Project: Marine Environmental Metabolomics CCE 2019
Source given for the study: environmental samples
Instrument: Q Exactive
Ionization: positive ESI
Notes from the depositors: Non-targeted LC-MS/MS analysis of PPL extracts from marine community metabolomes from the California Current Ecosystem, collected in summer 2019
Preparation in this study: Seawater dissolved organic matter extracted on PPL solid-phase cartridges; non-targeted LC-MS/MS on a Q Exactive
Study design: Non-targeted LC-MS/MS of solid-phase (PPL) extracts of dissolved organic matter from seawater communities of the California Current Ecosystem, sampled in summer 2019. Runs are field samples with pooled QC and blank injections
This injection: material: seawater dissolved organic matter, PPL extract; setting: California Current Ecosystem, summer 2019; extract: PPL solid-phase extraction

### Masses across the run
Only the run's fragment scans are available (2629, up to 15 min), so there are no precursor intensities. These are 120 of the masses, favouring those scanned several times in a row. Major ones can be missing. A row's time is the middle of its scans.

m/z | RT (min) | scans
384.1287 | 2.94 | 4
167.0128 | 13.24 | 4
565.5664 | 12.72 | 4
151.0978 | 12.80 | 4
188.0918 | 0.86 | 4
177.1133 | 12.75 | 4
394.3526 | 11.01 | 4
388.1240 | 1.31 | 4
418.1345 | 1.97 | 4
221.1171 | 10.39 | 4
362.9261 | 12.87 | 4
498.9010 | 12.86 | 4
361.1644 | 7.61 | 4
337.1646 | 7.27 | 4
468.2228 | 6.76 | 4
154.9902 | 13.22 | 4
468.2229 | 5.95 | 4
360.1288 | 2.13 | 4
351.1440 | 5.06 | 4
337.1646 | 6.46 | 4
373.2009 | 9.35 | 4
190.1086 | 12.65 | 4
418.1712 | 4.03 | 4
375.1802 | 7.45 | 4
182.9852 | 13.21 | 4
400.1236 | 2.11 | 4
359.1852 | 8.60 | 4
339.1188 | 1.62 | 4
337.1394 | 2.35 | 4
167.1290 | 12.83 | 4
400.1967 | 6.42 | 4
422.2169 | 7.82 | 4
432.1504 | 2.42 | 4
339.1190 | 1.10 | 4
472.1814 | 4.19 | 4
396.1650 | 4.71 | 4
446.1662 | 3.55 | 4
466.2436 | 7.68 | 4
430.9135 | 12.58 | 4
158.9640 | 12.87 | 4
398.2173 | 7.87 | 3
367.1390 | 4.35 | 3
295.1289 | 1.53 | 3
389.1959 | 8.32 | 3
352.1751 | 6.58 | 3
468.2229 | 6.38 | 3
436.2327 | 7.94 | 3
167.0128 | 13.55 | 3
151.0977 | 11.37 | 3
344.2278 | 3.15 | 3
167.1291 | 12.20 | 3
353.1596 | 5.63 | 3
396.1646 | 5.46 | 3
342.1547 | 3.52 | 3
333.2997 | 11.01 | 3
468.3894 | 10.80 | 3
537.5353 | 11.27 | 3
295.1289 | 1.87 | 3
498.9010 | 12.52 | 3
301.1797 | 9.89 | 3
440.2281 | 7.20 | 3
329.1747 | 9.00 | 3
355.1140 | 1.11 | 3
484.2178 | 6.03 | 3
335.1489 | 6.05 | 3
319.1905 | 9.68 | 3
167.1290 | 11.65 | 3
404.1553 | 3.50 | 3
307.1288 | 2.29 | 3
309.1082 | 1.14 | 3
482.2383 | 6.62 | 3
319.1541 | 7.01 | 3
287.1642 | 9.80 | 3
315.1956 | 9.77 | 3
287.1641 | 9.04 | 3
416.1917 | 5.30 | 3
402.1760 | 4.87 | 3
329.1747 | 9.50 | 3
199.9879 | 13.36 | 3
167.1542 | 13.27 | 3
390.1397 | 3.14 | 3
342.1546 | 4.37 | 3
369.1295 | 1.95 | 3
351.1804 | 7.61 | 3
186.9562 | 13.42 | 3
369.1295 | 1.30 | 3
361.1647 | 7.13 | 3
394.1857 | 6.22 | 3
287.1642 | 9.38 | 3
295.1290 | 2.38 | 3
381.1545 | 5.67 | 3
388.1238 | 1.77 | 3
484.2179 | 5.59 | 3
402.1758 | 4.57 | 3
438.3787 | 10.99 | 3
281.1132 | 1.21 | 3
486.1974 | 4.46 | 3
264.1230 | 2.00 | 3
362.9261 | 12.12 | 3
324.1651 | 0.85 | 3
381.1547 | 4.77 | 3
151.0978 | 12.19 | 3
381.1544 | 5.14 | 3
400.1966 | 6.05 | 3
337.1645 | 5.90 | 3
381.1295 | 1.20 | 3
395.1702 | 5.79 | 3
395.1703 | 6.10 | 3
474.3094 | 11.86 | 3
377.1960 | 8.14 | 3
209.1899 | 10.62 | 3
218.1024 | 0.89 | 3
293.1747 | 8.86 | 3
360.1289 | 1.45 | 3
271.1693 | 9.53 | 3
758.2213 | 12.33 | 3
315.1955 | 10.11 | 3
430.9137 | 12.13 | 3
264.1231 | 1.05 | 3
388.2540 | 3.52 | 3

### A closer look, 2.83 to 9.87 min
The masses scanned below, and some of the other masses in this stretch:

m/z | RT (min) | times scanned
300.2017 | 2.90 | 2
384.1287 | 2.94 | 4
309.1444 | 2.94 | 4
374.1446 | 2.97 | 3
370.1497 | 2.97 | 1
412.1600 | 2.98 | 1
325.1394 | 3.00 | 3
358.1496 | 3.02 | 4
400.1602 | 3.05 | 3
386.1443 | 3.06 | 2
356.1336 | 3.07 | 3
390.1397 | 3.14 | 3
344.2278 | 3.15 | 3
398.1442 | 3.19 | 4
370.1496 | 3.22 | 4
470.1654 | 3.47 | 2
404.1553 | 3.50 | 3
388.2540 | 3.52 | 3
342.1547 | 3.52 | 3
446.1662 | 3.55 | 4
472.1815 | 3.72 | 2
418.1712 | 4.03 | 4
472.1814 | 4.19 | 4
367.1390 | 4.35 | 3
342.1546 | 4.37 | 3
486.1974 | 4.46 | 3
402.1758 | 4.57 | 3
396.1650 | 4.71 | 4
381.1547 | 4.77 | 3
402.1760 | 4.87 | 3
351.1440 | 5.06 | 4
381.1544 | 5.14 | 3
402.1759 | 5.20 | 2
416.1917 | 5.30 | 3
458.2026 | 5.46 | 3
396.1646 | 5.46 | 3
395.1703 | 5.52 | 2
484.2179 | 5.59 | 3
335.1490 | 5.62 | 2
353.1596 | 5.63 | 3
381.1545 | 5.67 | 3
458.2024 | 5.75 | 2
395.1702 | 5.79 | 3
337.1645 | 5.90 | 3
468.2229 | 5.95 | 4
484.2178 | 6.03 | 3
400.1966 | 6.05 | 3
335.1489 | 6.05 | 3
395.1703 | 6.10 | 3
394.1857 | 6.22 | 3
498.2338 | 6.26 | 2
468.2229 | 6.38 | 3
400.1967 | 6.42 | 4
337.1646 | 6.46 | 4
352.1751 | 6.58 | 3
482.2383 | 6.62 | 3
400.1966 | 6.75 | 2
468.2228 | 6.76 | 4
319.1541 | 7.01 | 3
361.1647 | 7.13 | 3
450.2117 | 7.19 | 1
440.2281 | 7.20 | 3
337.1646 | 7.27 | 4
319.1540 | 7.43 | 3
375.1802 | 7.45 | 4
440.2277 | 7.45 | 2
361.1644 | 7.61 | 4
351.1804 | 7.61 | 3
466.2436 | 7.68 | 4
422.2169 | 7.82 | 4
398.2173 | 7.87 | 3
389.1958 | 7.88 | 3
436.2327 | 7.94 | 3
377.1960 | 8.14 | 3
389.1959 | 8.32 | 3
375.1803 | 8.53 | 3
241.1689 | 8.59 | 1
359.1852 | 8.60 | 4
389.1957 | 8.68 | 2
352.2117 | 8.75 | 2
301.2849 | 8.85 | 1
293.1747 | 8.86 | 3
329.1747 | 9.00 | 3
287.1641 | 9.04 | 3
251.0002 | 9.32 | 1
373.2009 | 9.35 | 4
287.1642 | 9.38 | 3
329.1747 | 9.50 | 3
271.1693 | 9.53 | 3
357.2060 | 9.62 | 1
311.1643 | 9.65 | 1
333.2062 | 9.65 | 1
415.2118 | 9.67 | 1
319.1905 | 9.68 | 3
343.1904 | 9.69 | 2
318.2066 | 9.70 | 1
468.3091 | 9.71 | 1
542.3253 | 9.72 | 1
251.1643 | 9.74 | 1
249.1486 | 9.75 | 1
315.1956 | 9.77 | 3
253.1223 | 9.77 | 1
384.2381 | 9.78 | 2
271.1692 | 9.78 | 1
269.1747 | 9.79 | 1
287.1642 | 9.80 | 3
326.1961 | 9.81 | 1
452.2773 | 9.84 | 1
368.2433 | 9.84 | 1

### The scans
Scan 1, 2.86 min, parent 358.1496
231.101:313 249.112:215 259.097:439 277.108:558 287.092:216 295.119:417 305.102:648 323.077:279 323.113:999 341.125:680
Ion formula C16H24NO8+; adduct and structure open.
Peak assignments: m/z 341.125 C16H21O8+ (NH3 lost); m/z 323.113 C16H19O7+ (H2O + NH3 lost); m/z 305.102 C16H17O6+ (2 H2O + NH3 lost); m/z 295.119 C15H19O6+ (CH5NO2 lost); m/z 287.092 C16H15O5+; m/z 277.108 C15H17O5+; m/z 259.097 C15H15O4+; m/z 231.101 C14H15O3+

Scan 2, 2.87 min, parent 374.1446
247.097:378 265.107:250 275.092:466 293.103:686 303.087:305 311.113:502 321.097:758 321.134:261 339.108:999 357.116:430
Ion C16H24NO9+, likely [M+NH4]+ of C16H20O9; structure open.
Peak assignments: m/z 339.108 C16H19O8+ (H2O + NH3 lost); m/z 321.097 C16H17O7+ (2 H2O + NH3 lost); m/z 311.113 C15H19O7+ (CH5NO2 lost); m/z 303.087 C16H15O6+; m/z 293.103 C15H17O6+; m/z 275.092 C15H15O5+; m/z 265.107 C14H17O5+; m/z 247.097 C14H15O4+

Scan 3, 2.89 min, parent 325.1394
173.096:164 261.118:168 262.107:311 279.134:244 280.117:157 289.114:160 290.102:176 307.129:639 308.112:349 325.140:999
Ion formula C15H21N2O6+; adduct and structure open.
Peak assignments: m/z 325.140 precursor; m/z 307.129 C15H19N2O5+ (H2O lost); m/z 279.134 C14H19N2O4+ (CH2O2 lost)

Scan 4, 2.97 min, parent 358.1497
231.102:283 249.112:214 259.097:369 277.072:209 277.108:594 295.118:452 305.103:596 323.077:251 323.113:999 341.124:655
Ion formula C16H24NO8+; adduct and structure open.
Peak assignments: m/z 341.124 C16H21O8+ (NH3 lost); m/z 323.113 C16H19O7+ (H2O + NH3 lost); m/z 305.103 C16H17O6+ (2 H2O + NH3 lost); m/z 295.118 C15H19O6+ (CH5NO2 lost); m/z 277.108 C15H17O5+; m/z 277.072 C14H13O6+; m/z 259.097 C15H15O4+; m/z 249.112 C14H17O4+; m/z 231.102 C14H15O3+

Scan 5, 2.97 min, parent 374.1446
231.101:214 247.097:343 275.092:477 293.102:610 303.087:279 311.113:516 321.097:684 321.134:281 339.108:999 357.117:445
Ion C16H24NO9+, likely [M+NH4]+ of C16H20O9; structure open.
Peak assignments: m/z 339.108 C16H19O8+ (H2O + NH3 lost); m/z 321.097 C16H17O7+ (2 H2O + NH3 lost); m/z 311.113 C15H19O7+ (CH5NO2 lost); m/z 303.087 C16H15O6+; m/z 293.102 C15H17O6+; m/z 275.092 C15H15O5+; m/z 247.097 C14H15O4+

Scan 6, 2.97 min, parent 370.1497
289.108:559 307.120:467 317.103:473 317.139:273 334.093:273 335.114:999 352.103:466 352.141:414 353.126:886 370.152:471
Ion formula C17H24NO8+; adduct and structure open.
Peak assignments: m/z 370.152 precursor; m/z 352.141 C17H22NO7+ (H2O lost); m/z 335.114 C17H19O7+ (H2O + NH3 lost); m/z 317.103 C17H17O6+ (2 H2O + NH3 lost); m/z 289.108 C16H17O5+

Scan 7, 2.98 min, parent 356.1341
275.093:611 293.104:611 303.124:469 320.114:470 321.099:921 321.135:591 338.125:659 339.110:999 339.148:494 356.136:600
Ion formula C16H22NO8+; adduct and structure open.
Peak assignments: m/z 356.136 precursor; m/z 339.110 C16H19O8+ (NH3 lost); m/z 338.125 C16H20NO7+ (H2O lost); m/z 321.099 C16H17O7+ (H2O + NH3 lost); m/z 320.114 C16H18NO6+ (2 H2O lost); m/z 275.093 C15H15O5+

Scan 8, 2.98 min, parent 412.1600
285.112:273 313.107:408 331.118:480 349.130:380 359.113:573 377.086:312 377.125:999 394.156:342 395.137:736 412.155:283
Ion C19H26NO9+, likely [M+NH4]+ of C19H22O9; structure open.
Peak assignments: m/z 377.125 C19H21O8+ (H2O + NH3 lost); m/z 359.113 C19H19O7+ (2 H2O + NH3 lost); m/z 349.130 C18H21O7+ (CH5NO2 lost); m/z 331.118 C18H19O6+; m/z 313.107 C18H17O5+; m/z 285.112 C17H17O4+

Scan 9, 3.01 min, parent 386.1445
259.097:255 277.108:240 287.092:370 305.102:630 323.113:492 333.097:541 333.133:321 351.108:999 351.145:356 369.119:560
Ion formula C17H24NO9+; adduct and structure open.
Peak assignments: m/z 369.119 C17H21O9+ (NH3 lost); m/z 351.108 C17H19O8+ (H2O + NH3 lost); m/z 323.113 C16H19O7+ (CH5NO2 lost); m/z 305.102 C16H17O6+; m/z 287.092 C16H15O5+; m/z 277.108 C15H17O5+; m/z 259.097 C15H15O4+

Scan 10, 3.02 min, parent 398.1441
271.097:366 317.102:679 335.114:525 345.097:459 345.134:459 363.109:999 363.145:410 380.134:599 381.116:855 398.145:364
Ion formula C18H24NO9+; adduct and structure open.
Peak assignments: m/z 398.145 precursor; m/z 363.109 C18H19O8+ (H2O + NH3 lost); m/z 345.097 C18H17O7+ (2 H2O + NH3 lost); m/z 335.114 C17H19O7+ (CH5NO2 lost); m/z 317.102 C17H17O6+; m/z 271.097 C16H15O4+

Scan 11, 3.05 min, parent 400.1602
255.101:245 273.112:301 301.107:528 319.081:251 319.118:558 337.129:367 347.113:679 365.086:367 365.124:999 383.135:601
Ion C18H26NO9+, likely [M+NH4]+ of C18H22O9; structure open.
Peak assignments: m/z 383.135 C18H23O9+ (NH3 lost); m/z 365.124 C18H21O8+ (H2O + NH3 lost); m/z 347.113 C18H19O7+ (2 H2O + NH3 lost); m/z 337.129 C17H21O7+ (CH5NO2 lost); m/z 319.118 C17H19O6+; m/z 319.081 C16H15O7+; m/z 301.107 C17H17O5+; m/z 273.112 C16H17O4+

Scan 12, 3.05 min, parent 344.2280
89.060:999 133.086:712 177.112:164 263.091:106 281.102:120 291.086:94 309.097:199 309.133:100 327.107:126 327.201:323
heptaethylene glycol, OCCOCCOCCOCCOCCOCCOCCO or a close isomer (C14H30O8, [M+NH4]+).
Peak assignments: m/z 177.112 C8H17O4+; m/z 133.086 C6H13O3+; m/z 89.060 C4H9O2+
Candidates for C14H30O8 [M+NH4]+, with the chance of each: heptaethylene glycol, OCCOCCOCCOCCOCCOCCOCCO: 15%; something else: 85%

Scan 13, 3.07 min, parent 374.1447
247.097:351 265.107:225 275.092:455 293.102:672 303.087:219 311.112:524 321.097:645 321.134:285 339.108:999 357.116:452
Ion C16H24NO9+, likely [M+NH4]+ of C16H20O9; structure open.
Peak assignments: m/z 339.108 C16H19O8+ (H2O + NH3 lost); m/z 321.097 C16H17O7+ (2 H2O + NH3 lost); m/z 303.087 C16H15O6+; m/z 293.102 C15H17O6+; m/z 275.092 C15H15O5+; m/z 265.107 C14H17O5+; m/z 247.097 C14H15O4+

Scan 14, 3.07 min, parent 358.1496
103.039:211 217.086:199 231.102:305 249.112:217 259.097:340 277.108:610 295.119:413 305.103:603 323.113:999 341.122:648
Ion C16H24NO8+, likely [M+NH4]+ of C16H20O8; structure open.
Peak assignments: m/z 323.113 C16H19O7+ (H2O + NH3 lost); m/z 305.103 C16H17O6+ (2 H2O + NH3 lost); m/z 295.119 C15H19O6+ (CH5NO2 lost); m/z 277.108 C15H17O5+; m/z 259.097 C15H15O4+; m/z 249.112 C14H17O4+; m/z 231.102 C14H15O3+; m/z 217.086 C13H13O3+; m/z 103.039 C4H7O3+

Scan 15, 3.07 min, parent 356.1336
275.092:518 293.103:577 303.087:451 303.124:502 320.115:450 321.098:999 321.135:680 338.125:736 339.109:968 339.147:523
Ion formula C16H22NO8+; adduct and structure open.
Peak assignments: m/z 339.109 C16H19O8+ (NH3 lost); m/z 338.125 C16H20NO7+ (H2O lost); m/z 321.098 C16H17O7+ (H2O + NH3 lost); m/z 320.115 C16H18NO6+ (2 H2O lost); m/z 303.087 C16H15O6+ (2 H2O + NH3 lost); m/z 293.103 C15H17O6+ (CH5NO2 lost); m/z 275.092 C15H15O5+

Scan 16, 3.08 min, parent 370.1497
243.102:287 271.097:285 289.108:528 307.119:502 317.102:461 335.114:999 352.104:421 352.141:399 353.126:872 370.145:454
Ion formula C17H24NO8+; adduct and structure open.
Peak assignments: m/z 352.141 C17H22NO7+ (H2O lost); m/z 335.114 C17H19O7+ (H2O + NH3 lost); m/z 317.102 C17H17O6+ (2 H2O + NH3 lost); m/z 307.119 C16H19O6+ (CH5NO2 lost); m/z 289.108 C16H17O5+; m/z 271.097 C16H15O4+; m/z 243.102 C15H15O3+

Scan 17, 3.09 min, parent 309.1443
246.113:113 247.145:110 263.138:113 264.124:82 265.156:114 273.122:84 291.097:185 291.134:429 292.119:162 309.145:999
Ion formula C15H21N2O5+; adduct and structure open.
Peak assignments: m/z 309.145 precursor; m/z 292.119 C15H18NO5+ (NH3 lost); m/z 291.134 C15H19N2O4+ (H2O lost); m/z 265.156 C14H21N2O3+ (CO2 lost); m/z 264.124 C14H18NO4+ (CH3NO lost); m/z 247.145 C14H19N2O2+ (CH2O3 lost); m/z 246.113 C14H16NO3+ (CH5NO2 lost)

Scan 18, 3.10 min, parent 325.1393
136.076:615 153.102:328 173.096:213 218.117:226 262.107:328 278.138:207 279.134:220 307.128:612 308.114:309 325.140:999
Ion formula C15H21N2O6+; adduct and structure open.
Peak assignments: m/z 325.140 precursor; m/z 308.114 C15H18NO6+ (NH3 lost); m/z 279.134 C14H19N2O4+ (CH2O2 lost); m/z 153.102 C8H13N2O+; m/z 136.076 C8H10NO+

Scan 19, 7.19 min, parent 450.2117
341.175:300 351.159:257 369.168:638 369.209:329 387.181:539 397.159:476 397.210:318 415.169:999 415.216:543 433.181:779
Best ion formula, uncertain: C21H33NNaO8+. This ion alone may not settle the call.

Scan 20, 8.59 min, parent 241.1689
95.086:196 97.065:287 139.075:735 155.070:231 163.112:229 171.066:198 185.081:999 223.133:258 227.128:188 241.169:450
By mass alone: 95.086 C7H11+. No confident formula. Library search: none.

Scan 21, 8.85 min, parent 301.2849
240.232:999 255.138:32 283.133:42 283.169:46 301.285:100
Ion C17H37N2O2+, likely [M+H]+ of C17H36N2O2; structure open.
Peak assignments: m/z 301.285 precursor; m/z 240.232 C15H30NO+ (C2H7NO lost)
Candidates for C17H36N2O2 [M+H]+, with the chance of each: lauramidopropyl dimethylamine oxide, CCCCCCCCCCCC(=O)NCCC[N+](C)(C)[O-]: 49%; something else: 51%

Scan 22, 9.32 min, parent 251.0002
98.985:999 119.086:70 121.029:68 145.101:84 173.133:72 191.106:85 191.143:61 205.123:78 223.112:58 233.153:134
Ion C6H14Cl2O4P+, likely [M+H]+ of C6H13Cl2O4P; structure open.
Candidates for C6H13Cl2O4P [M+H]+, with the chance of each: Bis-(1-chloro-2-propyl) phosphate, CC(CCl)OP(=O)(O)OC(C)CCl: 46%; something else: 54%

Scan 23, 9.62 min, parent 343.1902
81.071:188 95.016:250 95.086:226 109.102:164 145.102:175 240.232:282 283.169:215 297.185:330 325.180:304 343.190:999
Ion formula C21H27O4+; adduct and structure open.
Peak assignments: m/z 343.190 precursor; m/z 297.185 C20H25O2+ (CH2O2 lost); m/z 283.169 C19H23O2+ (C2H4O2 lost); m/z 145.102 C11H13+; m/z 109.102 C8H13+; m/z 95.086 C7H11+; m/z 81.071 C6H9+

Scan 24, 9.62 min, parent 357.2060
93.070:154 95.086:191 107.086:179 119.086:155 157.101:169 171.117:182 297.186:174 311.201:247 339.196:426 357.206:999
Ion formula C22H29O4+; adduct and structure open.
Peak assignments: m/z 357.206 precursor; m/z 339.196 C22H27O3+ (H2O lost); m/z 311.201 C21H27O2+ (CH2O2 lost); m/z 297.186 C20H25O2+ (C2H4O2 lost); m/z 171.117 C13H15+; m/z 119.086 C9H11+; m/z 107.086 C8H11+; m/z 95.086 C7H11+; m/z 93.070 C7H9+

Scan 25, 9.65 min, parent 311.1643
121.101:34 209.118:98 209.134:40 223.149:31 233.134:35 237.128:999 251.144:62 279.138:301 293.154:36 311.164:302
Ion formula C20H23O3+; adduct and structure open.
Peak assignments: m/z 311.164 precursor; m/z 251.144 C18H19O+ (C2H4O2 lost); m/z 237.128 C17H17O+ (C3H6O2 lost); m/z 209.134 C16H17+; m/z 209.118 C12H17O3+

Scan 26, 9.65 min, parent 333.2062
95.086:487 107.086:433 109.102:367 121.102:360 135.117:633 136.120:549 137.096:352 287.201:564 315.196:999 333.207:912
Ion C20H29O4+, likely [M+H]+ of C20H28O4; structure open.
Peak assignments: m/z 333.207 precursor; m/z 315.196 C20H27O3+ (H2O lost); m/z 287.201 C19H27O2+ (CH2O2 lost); m/z 137.096 C9H13O+; m/z 135.117 C10H15+; m/z 121.102 C9H13+; m/z 109.102 C8H13+; m/z 107.086 C8H11+; m/z 95.086 C7H11+

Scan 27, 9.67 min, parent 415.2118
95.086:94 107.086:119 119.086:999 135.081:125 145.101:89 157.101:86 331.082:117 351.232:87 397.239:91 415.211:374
Ion formula C24H31O6+; adduct and structure open.
Peak assignments: m/z 415.211 precursor; m/z 145.101 C11H13+; m/z 135.081 C9H11O+; m/z 119.086 C9H11+; m/z 107.086 C8H11+; m/z 95.086 C7H11+

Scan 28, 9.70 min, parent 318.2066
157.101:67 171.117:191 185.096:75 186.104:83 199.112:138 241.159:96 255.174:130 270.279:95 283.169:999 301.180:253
Ion C19H28NO3+, likely [M+NH4]+ of C19H24O3; structure open.
Peak assignments: m/z 283.169 C19H23O2+ (H2O + NH3 lost); m/z 255.174 C18H23O+ (CH5NO2 lost); m/z 199.112 C14H15O+; m/z 185.096 C13H13O+; m/z 171.117 C13H15+

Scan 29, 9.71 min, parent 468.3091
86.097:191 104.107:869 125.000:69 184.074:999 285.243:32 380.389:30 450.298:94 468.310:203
[M+H]+ of LPC 14:0, C22H46NO7P (rule-based lipid annotation). Branching and the place of the chain on the backbone are not determined.
Peak assignments: m/z 468.310 precursor; m/z 450.298 C22H45NO6P+ (H2O lost); m/z 184.074 C5H15NO4P+; m/z 125.000 C2H6O4P+; m/z 104.107 C5H14NO+; m/z 86.097 C5H12N+

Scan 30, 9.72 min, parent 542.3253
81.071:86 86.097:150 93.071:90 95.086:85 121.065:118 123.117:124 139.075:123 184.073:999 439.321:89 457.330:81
Level 3: LPC 20:5 | C28H48NO7P | [M+H]+.
Peak assignments: m/z 184.073 C5H15NO4P+; m/z 139.075 C8H11O2+; m/z 123.117 C9H15+; m/z 121.065 C8H9O+; m/z 95.086 C7H11+; m/z 93.071 C7H9+; m/z 86.097 C5H12N+; m/z 81.071 C6H9+

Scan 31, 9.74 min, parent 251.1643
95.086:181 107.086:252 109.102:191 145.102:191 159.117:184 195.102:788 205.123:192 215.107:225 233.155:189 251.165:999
Ion C15H23O3+, likely [M+H]+ of C15H22O3; structure open.
Peak assignments: m/z 251.165 precursor; m/z 233.155 C15H21O2+ (H2O lost); m/z 205.123 C13H17O2+ (C2H6O lost); m/z 195.102 C11H15O3+ (C4H8 lost); m/z 159.117 C12H15+ (C3H8O3 lost); m/z 145.102 C11H13+; m/z 109.102 C8H13+; m/z 107.086 C8H11+; m/z 95.086 C7H11+

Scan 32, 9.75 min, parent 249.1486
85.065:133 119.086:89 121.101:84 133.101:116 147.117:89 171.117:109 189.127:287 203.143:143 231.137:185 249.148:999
Ion formula C15H21O3+; adduct and structure open.
Peak assignments: m/z 249.148 precursor; m/z 203.143 C14H19O+ (CH2O2 lost); m/z 189.127 C13H17O+ (C2H4O2 lost); m/z 171.117 C13H15+ (C2H6O3 lost); m/z 147.117 C11H15+; m/z 133.101 C10H13+; m/z 121.101 C9H13+; m/z 119.086 C9H11+; m/z 85.065 C5H9O+

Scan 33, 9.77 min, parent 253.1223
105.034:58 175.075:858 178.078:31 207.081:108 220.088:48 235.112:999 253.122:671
Ion formula C17H17O2+; adduct and structure open.
Peak assignments: m/z 253.122 precursor; m/z 235.112 C17H15O+ (H2O lost); m/z 207.081 C15H11O+ (C2H6O lost); m/z 175.075 C11H11O2+ (C6H6 lost); m/z 105.034 C7H5O+

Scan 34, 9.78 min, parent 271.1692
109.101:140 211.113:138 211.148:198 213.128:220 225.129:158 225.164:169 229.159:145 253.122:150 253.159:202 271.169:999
Ion formula C18H23O2+; adduct and structure open.
Peak assignments: m/z 271.169 precursor; m/z 253.159 C18H21O+ (H2O lost); m/z 229.159 C16H21O+ (C2H2O lost); m/z 225.129 C16H17O+ (C2H6O lost); m/z 213.128 C15H17O+ (C3H6O lost); m/z 211.113 C15H15O+ (C3H8O lost); m/z 109.101 C8H13+

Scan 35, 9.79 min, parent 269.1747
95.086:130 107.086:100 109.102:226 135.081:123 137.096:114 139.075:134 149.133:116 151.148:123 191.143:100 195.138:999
Ion C15H25O4+, likely [M+H]+ of C15H24O4; structure open.
Peak assignments: m/z 195.138 C12H19O2+ (C3H6O2 lost); m/z 191.143 C13H19O+ (C2H6O3 lost); m/z 151.148 C11H19+; m/z 149.133 C11H17+; m/z 139.075 C8H11O2+; m/z 137.096 C9H13O+; m/z 135.081 C9H11O+; m/z 109.102 C8H13+; m/z 107.086 C8H11+; m/z 95.086 C7H11+

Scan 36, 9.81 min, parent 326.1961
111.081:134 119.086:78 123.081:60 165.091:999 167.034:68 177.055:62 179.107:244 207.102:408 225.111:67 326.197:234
Ion formula C17H28NO5+; adduct and structure open.
Peak assignments: m/z 326.197 precursor; m/z 207.102 C12H15O3+; m/z 179.107 C11H15O2+; m/z 177.055 C10H9O3+; m/z 167.034 C8H7O4+; m/z 165.091 C10H13O2+; m/z 123.081 C8H11O+; m/z 119.086 C9H11+; m/z 111.081 C7H11O+

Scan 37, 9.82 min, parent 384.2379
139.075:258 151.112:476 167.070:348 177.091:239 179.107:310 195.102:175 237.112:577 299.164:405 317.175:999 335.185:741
Ion C20H34NO6+, likely [M+NH4]+ of C20H30O6; structure open.
Peak assignments: m/z 335.185 C19H27O5+; m/z 317.175 C19H25O4+; m/z 299.164 C19H23O3+; m/z 237.112 C13H17O4+; m/z 195.102 C11H15O3+; m/z 179.107 C11H15O2+; m/z 177.091 C11H13O2+; m/z 167.070 C9H11O3+; m/z 151.112 C10H15O+; m/z 139.075 C8H11O2+

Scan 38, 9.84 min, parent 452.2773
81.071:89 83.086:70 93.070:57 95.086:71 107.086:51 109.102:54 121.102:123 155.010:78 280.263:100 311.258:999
Level 3: LPE 16:1 | C21H42NO7P | [M+H]+.
Peak assignments: m/z 311.258 C19H35O3+; m/z 155.010 C3H8O5P+; m/z 121.102 C9H13+; m/z 109.102 C8H13+; m/z 107.086 C8H11+; m/z 95.086 C7H11+; m/z 93.070 C7H9+; m/z 83.086 C6H11+; m/z 81.071 C6H9+

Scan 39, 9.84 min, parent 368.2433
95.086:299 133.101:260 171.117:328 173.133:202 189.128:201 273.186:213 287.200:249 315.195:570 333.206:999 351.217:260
Ion C20H34NO5+, likely [M+NH4]+ of C20H30O5; structure open.
Peak assignments: m/z 351.217 C20H31O5+ (NH3 lost); m/z 333.206 C20H29O4+ (H2O + NH3 lost); m/z 273.186 C18H25O2+; m/z 189.128 C13H17O+; m/z 173.133 C13H17+; m/z 171.117 C13H15+; m/z 133.101 C10H13+; m/z 95.086 C7H11+

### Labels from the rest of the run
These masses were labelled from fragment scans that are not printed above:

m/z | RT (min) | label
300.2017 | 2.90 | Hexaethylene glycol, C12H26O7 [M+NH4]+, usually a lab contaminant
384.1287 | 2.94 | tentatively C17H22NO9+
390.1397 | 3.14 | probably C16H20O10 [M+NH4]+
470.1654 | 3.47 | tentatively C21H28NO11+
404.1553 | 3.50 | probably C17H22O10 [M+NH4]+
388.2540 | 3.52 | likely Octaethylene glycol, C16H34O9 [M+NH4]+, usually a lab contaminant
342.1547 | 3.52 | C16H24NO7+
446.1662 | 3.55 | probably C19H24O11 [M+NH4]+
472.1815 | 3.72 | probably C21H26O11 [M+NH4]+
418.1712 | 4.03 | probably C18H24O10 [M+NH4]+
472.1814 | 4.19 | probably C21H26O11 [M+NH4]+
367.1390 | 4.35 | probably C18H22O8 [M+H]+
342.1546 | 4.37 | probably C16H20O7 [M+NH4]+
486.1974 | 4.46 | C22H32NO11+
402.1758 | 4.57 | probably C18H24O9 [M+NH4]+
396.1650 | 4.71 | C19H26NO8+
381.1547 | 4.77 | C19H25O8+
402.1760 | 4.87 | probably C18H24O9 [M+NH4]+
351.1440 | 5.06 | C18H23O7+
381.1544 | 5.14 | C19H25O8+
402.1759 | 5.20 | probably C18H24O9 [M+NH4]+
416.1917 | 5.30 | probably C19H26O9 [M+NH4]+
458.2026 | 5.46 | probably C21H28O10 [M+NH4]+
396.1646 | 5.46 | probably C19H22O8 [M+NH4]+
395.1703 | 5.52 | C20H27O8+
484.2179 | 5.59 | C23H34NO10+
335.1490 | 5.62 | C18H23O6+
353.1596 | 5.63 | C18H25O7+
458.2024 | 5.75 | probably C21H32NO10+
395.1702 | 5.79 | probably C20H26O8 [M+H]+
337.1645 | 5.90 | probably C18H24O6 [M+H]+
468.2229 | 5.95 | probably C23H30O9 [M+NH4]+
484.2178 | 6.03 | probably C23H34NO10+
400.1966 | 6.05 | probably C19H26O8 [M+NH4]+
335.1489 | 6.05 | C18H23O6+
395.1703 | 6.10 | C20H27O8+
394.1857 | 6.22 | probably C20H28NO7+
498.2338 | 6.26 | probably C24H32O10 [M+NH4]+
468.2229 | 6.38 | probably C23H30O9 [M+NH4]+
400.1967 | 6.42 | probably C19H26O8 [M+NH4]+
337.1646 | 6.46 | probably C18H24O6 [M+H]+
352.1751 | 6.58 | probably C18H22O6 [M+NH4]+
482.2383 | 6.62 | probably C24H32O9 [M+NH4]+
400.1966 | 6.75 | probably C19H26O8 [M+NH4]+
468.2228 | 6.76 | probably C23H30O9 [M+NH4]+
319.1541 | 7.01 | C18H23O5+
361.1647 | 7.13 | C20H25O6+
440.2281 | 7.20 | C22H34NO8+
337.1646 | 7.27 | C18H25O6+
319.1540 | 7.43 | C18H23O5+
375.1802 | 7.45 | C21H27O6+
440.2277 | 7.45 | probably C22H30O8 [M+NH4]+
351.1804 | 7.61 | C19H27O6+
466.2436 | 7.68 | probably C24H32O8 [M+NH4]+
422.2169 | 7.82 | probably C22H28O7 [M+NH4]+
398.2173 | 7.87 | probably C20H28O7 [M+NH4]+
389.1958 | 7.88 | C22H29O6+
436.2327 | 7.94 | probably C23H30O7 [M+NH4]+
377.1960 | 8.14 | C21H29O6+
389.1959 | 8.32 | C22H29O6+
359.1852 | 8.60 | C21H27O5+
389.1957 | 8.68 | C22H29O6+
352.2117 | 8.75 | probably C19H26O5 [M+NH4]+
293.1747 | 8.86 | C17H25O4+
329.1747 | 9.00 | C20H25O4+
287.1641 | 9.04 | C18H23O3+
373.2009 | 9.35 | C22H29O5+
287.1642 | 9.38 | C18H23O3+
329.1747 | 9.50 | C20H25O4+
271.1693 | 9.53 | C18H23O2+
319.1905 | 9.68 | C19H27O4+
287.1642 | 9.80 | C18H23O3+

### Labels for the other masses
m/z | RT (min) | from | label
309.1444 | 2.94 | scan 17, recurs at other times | C15H21N2O5+ (perhaps background, or a peak's tail)
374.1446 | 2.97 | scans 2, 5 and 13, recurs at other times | probably C16H20O9 [M+NH4]+ (perhaps background, or a peak's tail)
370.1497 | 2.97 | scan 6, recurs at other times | C17H24NO8+ (perhaps background, or a peak's tail)
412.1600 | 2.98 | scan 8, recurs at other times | probably C19H22O9 [M+NH4]+ (perhaps background, or a peak's tail)
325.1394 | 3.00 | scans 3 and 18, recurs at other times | C15H21N2O6+ (perhaps background, or a peak's tail)
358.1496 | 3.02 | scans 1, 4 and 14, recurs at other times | probably C16H20O8 [M+NH4]+ (perhaps background, or a peak's tail)
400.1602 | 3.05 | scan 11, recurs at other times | probably C18H22O9 [M+NH4]+ (perhaps background, or a peak's tail)
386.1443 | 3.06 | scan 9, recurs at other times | C17H24NO9+ (perhaps background, or a peak's tail)
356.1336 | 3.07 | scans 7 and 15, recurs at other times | C16H22NO8+ (perhaps background, or a peak's tail)
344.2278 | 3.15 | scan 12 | heptaethylene glycol or an isomer, C14H30O8 [M+NH4]+, usually a lab contaminant
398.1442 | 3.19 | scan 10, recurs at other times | C18H24NO9+ (perhaps background, or a peak's tail)
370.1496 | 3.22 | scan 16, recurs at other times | C17H24NO8+ (perhaps background, or a peak's tail)
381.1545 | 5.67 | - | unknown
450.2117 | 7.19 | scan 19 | tentatively C21H33NNaO8+
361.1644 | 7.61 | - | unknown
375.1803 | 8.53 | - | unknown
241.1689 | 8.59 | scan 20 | unknown
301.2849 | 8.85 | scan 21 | probably C17H36N2O2 [M+H]+
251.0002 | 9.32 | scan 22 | probably C6H13Cl2O4P [M+H]+
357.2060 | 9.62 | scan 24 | C22H29O4+
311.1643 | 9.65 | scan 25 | C20H23O3+
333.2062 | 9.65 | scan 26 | probably C20H28O4 [M+H]+
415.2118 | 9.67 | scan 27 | C24H31O6+
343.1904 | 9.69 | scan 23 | C21H27O4+
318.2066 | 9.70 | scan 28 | probably C19H24O3 [M+NH4]+
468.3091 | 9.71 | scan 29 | LPC 14:0, C22H46NO7P [M+H]+
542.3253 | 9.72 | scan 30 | LPC 20:5, C28H48NO7P [M+H]+
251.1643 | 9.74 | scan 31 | probably C15H22O3 [M+H]+
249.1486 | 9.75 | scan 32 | C15H21O3+
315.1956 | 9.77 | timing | probably [M+H-2H2O]+ of the molecule that gives 368.2433 (C20H30O5)
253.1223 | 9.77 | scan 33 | C17H17O2+
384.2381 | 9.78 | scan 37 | probably C20H30O6 [M+NH4]+
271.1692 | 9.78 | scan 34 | C18H23O2+
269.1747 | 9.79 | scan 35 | probably C15H24O4 [M+H]+
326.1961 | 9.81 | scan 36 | C17H28NO5+
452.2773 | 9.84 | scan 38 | LPE 16:1, C21H42NO7P [M+H]+
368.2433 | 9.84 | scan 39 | probably C20H30O5 [M+NH4]+

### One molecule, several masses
- At 9.84 min, 2 masses probably come from one molecule, C20H30O5: 368.2433 [M+NH4]+ and 315.1956 [M+H-2H2O]+.